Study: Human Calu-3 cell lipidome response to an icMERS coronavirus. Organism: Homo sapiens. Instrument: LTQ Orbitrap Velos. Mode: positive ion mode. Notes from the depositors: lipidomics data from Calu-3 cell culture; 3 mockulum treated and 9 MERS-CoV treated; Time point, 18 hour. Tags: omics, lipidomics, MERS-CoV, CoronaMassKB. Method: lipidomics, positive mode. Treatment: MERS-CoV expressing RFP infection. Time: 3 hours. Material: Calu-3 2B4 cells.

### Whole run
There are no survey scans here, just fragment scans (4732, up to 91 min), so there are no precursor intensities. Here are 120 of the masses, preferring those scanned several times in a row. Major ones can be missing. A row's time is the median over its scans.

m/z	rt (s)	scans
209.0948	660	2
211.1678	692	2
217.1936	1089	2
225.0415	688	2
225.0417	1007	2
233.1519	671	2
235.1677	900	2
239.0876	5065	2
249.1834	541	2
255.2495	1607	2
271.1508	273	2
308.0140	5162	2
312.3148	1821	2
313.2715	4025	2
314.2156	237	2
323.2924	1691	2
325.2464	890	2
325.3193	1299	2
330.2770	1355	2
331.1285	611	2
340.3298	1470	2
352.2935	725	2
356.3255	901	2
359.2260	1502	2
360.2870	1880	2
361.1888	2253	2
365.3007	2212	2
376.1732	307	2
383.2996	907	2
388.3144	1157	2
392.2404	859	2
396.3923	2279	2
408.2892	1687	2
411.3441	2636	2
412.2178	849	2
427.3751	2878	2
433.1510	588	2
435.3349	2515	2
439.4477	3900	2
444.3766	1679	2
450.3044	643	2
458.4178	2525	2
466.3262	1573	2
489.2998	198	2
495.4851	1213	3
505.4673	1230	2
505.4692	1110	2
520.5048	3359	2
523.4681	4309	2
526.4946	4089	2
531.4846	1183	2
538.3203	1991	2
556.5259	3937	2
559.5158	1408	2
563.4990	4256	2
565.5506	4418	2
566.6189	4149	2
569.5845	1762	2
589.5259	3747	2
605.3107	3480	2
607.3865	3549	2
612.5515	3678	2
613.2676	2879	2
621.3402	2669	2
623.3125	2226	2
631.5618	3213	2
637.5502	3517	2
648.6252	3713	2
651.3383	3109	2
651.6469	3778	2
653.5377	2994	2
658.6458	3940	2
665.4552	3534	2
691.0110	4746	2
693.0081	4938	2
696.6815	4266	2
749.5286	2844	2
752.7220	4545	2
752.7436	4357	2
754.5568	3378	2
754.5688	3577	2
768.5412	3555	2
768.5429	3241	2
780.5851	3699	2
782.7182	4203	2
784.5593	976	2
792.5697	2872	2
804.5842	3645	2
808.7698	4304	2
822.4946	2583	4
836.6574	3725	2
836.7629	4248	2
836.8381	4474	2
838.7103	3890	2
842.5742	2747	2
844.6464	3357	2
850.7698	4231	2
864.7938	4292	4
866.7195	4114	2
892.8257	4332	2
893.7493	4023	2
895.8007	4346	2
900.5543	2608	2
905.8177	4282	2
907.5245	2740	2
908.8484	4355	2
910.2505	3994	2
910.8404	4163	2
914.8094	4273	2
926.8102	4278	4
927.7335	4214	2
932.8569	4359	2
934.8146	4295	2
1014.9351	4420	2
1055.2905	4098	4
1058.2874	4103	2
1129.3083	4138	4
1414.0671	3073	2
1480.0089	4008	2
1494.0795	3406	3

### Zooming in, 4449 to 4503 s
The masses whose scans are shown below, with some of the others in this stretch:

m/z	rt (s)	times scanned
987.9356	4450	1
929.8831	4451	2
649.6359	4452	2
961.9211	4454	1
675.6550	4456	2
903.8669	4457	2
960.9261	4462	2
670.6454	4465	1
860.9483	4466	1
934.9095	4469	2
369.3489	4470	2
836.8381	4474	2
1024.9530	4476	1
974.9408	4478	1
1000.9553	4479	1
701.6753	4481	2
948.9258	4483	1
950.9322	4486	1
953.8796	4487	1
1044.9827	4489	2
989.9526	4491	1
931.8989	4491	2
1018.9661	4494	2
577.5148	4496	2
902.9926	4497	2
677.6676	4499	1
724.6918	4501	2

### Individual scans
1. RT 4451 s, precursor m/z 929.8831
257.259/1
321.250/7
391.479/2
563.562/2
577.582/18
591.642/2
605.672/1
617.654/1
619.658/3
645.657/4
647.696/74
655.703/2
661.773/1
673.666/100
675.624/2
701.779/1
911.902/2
Tentative composition C61H117O5+. This scan alone may not settle the call.

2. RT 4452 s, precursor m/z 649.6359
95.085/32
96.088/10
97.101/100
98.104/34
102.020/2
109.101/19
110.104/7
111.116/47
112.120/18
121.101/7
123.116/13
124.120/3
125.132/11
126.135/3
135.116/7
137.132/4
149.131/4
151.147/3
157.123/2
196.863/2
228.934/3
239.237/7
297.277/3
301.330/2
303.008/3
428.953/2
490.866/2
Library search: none. No formula scored well. Small ions: 135.116 C10H15+, 125.132 C9H17+, 123.116 C9H15+, 121.101 C9H13+, 111.116 C8H15+, 109.101 C8H13+, 97.101 C7H13+, 95.085 C7H11+.

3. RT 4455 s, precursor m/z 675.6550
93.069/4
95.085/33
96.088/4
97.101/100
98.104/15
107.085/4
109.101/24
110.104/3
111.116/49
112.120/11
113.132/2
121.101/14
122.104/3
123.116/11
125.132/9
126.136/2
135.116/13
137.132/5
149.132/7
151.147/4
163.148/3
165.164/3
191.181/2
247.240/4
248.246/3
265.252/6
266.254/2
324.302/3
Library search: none. No formula scored well. Small ions: 149.132 C11H17+, 137.132 C10H17+, 135.116 C10H15+, 125.132 C9H17+, 123.116 C9H15+, 121.101 C9H13+, 111.116 C8H15+, 109.101 C8H13+, 97.101 C7H13+, 95.085 C7H11+.

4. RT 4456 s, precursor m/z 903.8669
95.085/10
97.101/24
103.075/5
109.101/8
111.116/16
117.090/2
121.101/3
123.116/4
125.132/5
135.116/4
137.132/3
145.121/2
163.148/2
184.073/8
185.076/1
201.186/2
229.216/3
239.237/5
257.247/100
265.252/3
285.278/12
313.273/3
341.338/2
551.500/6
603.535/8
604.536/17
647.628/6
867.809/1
Tentative composition C59H115O5+.
Peaks:
  m/z 551.500 C35H67O4+
  m/z 285.278 C18H37O2+
  m/z 257.247 C16H33O2+
  m/z 239.237 C16H31O+
  m/z 125.132 C9H17+
  m/z 111.116 C8H15+
  m/z 109.101 C8H13+
  m/z 103.075 C5H11O2+
  m/z 97.101 C7H13+
  m/z 95.085 C7H11+

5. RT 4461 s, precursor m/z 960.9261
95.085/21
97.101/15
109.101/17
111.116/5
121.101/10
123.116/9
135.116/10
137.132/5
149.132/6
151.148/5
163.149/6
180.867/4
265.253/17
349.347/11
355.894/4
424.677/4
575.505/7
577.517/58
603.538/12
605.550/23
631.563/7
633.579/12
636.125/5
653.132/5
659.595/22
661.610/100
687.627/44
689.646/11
Ion C62H122NO5+, likely [M+NH4]+ of C62H118O5; structure open.
Peaks:
  m/z 661.610 C43H81O4+
  m/z 633.579 C41H77O4+
  m/z 605.550 C39H73O4+
  m/z 577.517 C37H69O4+
  m/z 163.149 C12H19+
  m/z 151.148 C11H19+
  m/z 149.132 C11H17+
  m/z 137.132 C10H17+
  m/z 135.116 C10H15+
  m/z 123.116 C9H15+
  m/z 121.101 C9H13+
  m/z 111.116 C8H15+
  m/z 109.101 C8H13+
  m/z 97.101 C7H13+
  m/z 95.085 C7H11+

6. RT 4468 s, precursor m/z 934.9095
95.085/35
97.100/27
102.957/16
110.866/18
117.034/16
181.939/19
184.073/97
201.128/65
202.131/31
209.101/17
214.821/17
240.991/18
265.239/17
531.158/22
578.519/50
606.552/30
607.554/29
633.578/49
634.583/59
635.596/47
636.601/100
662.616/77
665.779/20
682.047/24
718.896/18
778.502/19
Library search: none. No formula scored well. Small ions: 97.100 C7H13+, 95.085 C7H11+.

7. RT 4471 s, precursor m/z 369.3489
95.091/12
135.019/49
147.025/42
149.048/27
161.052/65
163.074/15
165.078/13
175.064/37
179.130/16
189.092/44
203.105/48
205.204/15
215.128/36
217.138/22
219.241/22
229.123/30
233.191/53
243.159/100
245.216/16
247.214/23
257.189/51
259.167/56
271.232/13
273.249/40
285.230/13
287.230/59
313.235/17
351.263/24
Ion formula C27H45+; adduct and structure open. This scan alone may not settle the call. Some main peaks are unassigned, so the spectrum may be mixed.

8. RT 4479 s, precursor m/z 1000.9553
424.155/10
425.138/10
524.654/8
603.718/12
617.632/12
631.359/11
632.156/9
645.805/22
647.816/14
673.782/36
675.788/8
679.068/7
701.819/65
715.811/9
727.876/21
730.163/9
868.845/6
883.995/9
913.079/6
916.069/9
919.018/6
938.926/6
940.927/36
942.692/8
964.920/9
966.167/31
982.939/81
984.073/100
Tentative composition C65H126NO5+.

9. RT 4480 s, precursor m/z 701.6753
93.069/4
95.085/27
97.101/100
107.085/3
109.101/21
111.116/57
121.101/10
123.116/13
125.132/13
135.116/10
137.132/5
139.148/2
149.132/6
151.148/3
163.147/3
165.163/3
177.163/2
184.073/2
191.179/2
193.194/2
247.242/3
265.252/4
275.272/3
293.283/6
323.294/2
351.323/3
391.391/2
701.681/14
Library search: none. Tentative formulas, best first: C47H89O3+, score 0.89. The first would be C47H88O3 as [M+H]+. Under C47H89O3+: fragments: 293.283 C20H37O+, 149.132 C11H17+, 137.132 C10H17+, 135.116 C10H15+, 125.132 C9H17+, 123.116 C9H15+, 121.101 C9H13+, 111.116 C8H15+, 109.101 C8H13+, 97.101 C7H13+, 95.085 C7H11+.

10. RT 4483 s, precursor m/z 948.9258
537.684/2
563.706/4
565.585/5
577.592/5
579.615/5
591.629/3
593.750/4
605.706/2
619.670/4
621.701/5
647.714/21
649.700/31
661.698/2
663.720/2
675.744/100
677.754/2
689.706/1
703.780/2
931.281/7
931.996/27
Tentative composition C61H122NO5+. This scan alone may not settle the call.

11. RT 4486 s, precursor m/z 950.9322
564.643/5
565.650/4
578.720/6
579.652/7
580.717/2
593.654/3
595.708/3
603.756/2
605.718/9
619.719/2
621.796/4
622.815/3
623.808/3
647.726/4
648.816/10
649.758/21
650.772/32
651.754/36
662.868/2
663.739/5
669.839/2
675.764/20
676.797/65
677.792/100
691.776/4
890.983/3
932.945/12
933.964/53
Tentative composition C61H122NO5+. The selected precursor is its M+2 isotope peak.

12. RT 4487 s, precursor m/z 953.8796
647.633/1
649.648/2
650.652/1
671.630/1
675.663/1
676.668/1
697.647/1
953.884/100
Tentative composition C61H118NaO5+.
Peaks:
  m/z 953.884 C61H118NaO5+ precursor
  m/z 697.647 C45H86NaO3+
  m/z 649.648 C43H85O3+
  m/z 647.633 C43H83O3+

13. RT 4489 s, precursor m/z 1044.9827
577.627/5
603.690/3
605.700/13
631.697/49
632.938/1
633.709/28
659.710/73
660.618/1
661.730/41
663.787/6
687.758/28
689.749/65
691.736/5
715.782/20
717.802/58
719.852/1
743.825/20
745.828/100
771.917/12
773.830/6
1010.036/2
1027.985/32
Tentative composition C67H130NO6+. This scan alone may not settle the call.

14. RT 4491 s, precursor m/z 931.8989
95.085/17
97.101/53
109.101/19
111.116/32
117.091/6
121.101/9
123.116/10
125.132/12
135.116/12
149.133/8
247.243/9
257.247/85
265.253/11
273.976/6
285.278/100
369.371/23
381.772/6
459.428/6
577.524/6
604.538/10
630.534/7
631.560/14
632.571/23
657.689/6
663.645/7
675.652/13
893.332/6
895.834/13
Tentative composition C61H119O5+.
Peaks:
  m/z 657.689 C46H89O+
  m/z 632.571 C41H76O4+•
  m/z 369.371 C24H49O2+
  m/z 285.278 C18H37O2+
  m/z 265.253 C18H33O+
  m/z 257.247 C16H33O2+
  m/z 149.133 C11H17+
  m/z 135.116 C10H15+
  m/z 125.132 C9H17+
  m/z 123.116 C9H15+
  m/z 121.101 C9H13+
  m/z 117.091 C6H13O2+
  m/z 111.116 C8H15+
  m/z 109.101 C8H13+
  m/z 97.101 C7H13+
  m/z 95.085 C7H11+

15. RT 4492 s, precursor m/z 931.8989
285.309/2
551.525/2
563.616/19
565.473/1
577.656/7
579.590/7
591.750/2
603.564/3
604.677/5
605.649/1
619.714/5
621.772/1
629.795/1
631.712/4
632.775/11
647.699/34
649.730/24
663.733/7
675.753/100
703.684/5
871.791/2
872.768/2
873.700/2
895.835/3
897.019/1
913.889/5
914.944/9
Tentative composition C61H119O5+.

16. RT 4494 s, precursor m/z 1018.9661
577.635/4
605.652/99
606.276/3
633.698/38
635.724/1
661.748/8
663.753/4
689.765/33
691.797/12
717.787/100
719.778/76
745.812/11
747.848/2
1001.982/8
Tentative composition C65H128NO6+.

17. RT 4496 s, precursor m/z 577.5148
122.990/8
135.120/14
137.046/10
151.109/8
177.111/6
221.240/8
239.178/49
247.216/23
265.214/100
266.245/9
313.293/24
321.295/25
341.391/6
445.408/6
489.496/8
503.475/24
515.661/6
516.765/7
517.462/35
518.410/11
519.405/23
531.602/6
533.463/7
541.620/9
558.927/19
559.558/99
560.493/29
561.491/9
Ion formula C37H69O4+; adduct and structure open. This scan alone may not settle the call.

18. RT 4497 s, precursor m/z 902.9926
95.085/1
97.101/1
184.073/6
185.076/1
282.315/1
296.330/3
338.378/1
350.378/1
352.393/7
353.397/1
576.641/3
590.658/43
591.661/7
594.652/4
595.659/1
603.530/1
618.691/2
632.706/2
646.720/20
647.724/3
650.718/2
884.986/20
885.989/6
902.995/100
Tentative composition C62H128NO+.
Peaks:
  m/z 902.995 C62H128NO+ precursor
  m/z 884.986 C62H126N+ (H2O lost)
  m/z 650.718 C44H92NO+
  m/z 646.720 C45H92N+
  m/z 618.691 C43H88N+
  m/z 594.652 C40H84NO+
  m/z 590.658 C41H84N+
  m/z 576.641 C40H82N+
  m/z 352.393 C24H50N+
  m/z 296.330 C20H42N+
Chance of each structure for C62H127NO [M+H]+:
  0.17 CCCCCCCCCCCCCCCCCCCCCC[N+]([O-])(CCCCCCCCCCCCCCCCCC)CCCCCCCCCCCCCCCCCCCCCC (in silico)
  0.83 not listed

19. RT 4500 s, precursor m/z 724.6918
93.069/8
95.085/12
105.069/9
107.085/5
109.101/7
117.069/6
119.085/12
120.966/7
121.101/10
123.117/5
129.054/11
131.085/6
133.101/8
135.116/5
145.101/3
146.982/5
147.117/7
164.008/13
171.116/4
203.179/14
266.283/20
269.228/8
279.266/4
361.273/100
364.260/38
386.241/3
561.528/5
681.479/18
Tentative composition C49H90NO2+. This scan alone may not settle the call. Some main peaks are unassigned, so the spectrum may be mixed.

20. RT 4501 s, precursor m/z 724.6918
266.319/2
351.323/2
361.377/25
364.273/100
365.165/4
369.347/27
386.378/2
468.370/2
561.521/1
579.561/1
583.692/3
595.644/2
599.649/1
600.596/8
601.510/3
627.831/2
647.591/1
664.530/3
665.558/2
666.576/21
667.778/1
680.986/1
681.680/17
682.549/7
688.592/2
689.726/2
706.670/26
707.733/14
Tentative composition C49H90NO2+.

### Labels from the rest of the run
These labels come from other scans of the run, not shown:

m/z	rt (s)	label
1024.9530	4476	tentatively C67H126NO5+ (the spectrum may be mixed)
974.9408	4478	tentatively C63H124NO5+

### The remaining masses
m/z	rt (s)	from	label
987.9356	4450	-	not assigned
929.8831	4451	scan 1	tentatively C61H117O5+
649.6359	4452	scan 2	not assigned
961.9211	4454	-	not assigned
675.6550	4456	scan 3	not assigned
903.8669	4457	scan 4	tentatively C59H115O5+
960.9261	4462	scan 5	probably C62H118O5 [M+NH4]+
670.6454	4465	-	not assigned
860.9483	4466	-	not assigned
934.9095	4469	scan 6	not assigned
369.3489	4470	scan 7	probably C27H45+ (the spectrum may be mixed)
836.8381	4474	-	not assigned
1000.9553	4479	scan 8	tentatively C65H126NO5+
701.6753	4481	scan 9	not assigned
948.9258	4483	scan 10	tentatively C61H122NO5+
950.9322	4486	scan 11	perhaps an isotope peak of C61H122NO5+
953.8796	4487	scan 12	tentatively C61H118NaO5+
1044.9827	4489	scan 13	tentatively C67H130NO6+
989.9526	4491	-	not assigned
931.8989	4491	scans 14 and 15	tentatively C61H119O5+
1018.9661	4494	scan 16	tentatively C65H128NO6+
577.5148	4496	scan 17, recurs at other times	probably C37H69O4+ (perhaps background, or a peak's tail)
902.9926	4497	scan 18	tentatively C62H128NO+
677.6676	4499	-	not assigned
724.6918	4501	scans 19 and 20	tentatively C49H90NO2+ (the spectrum may be mixed)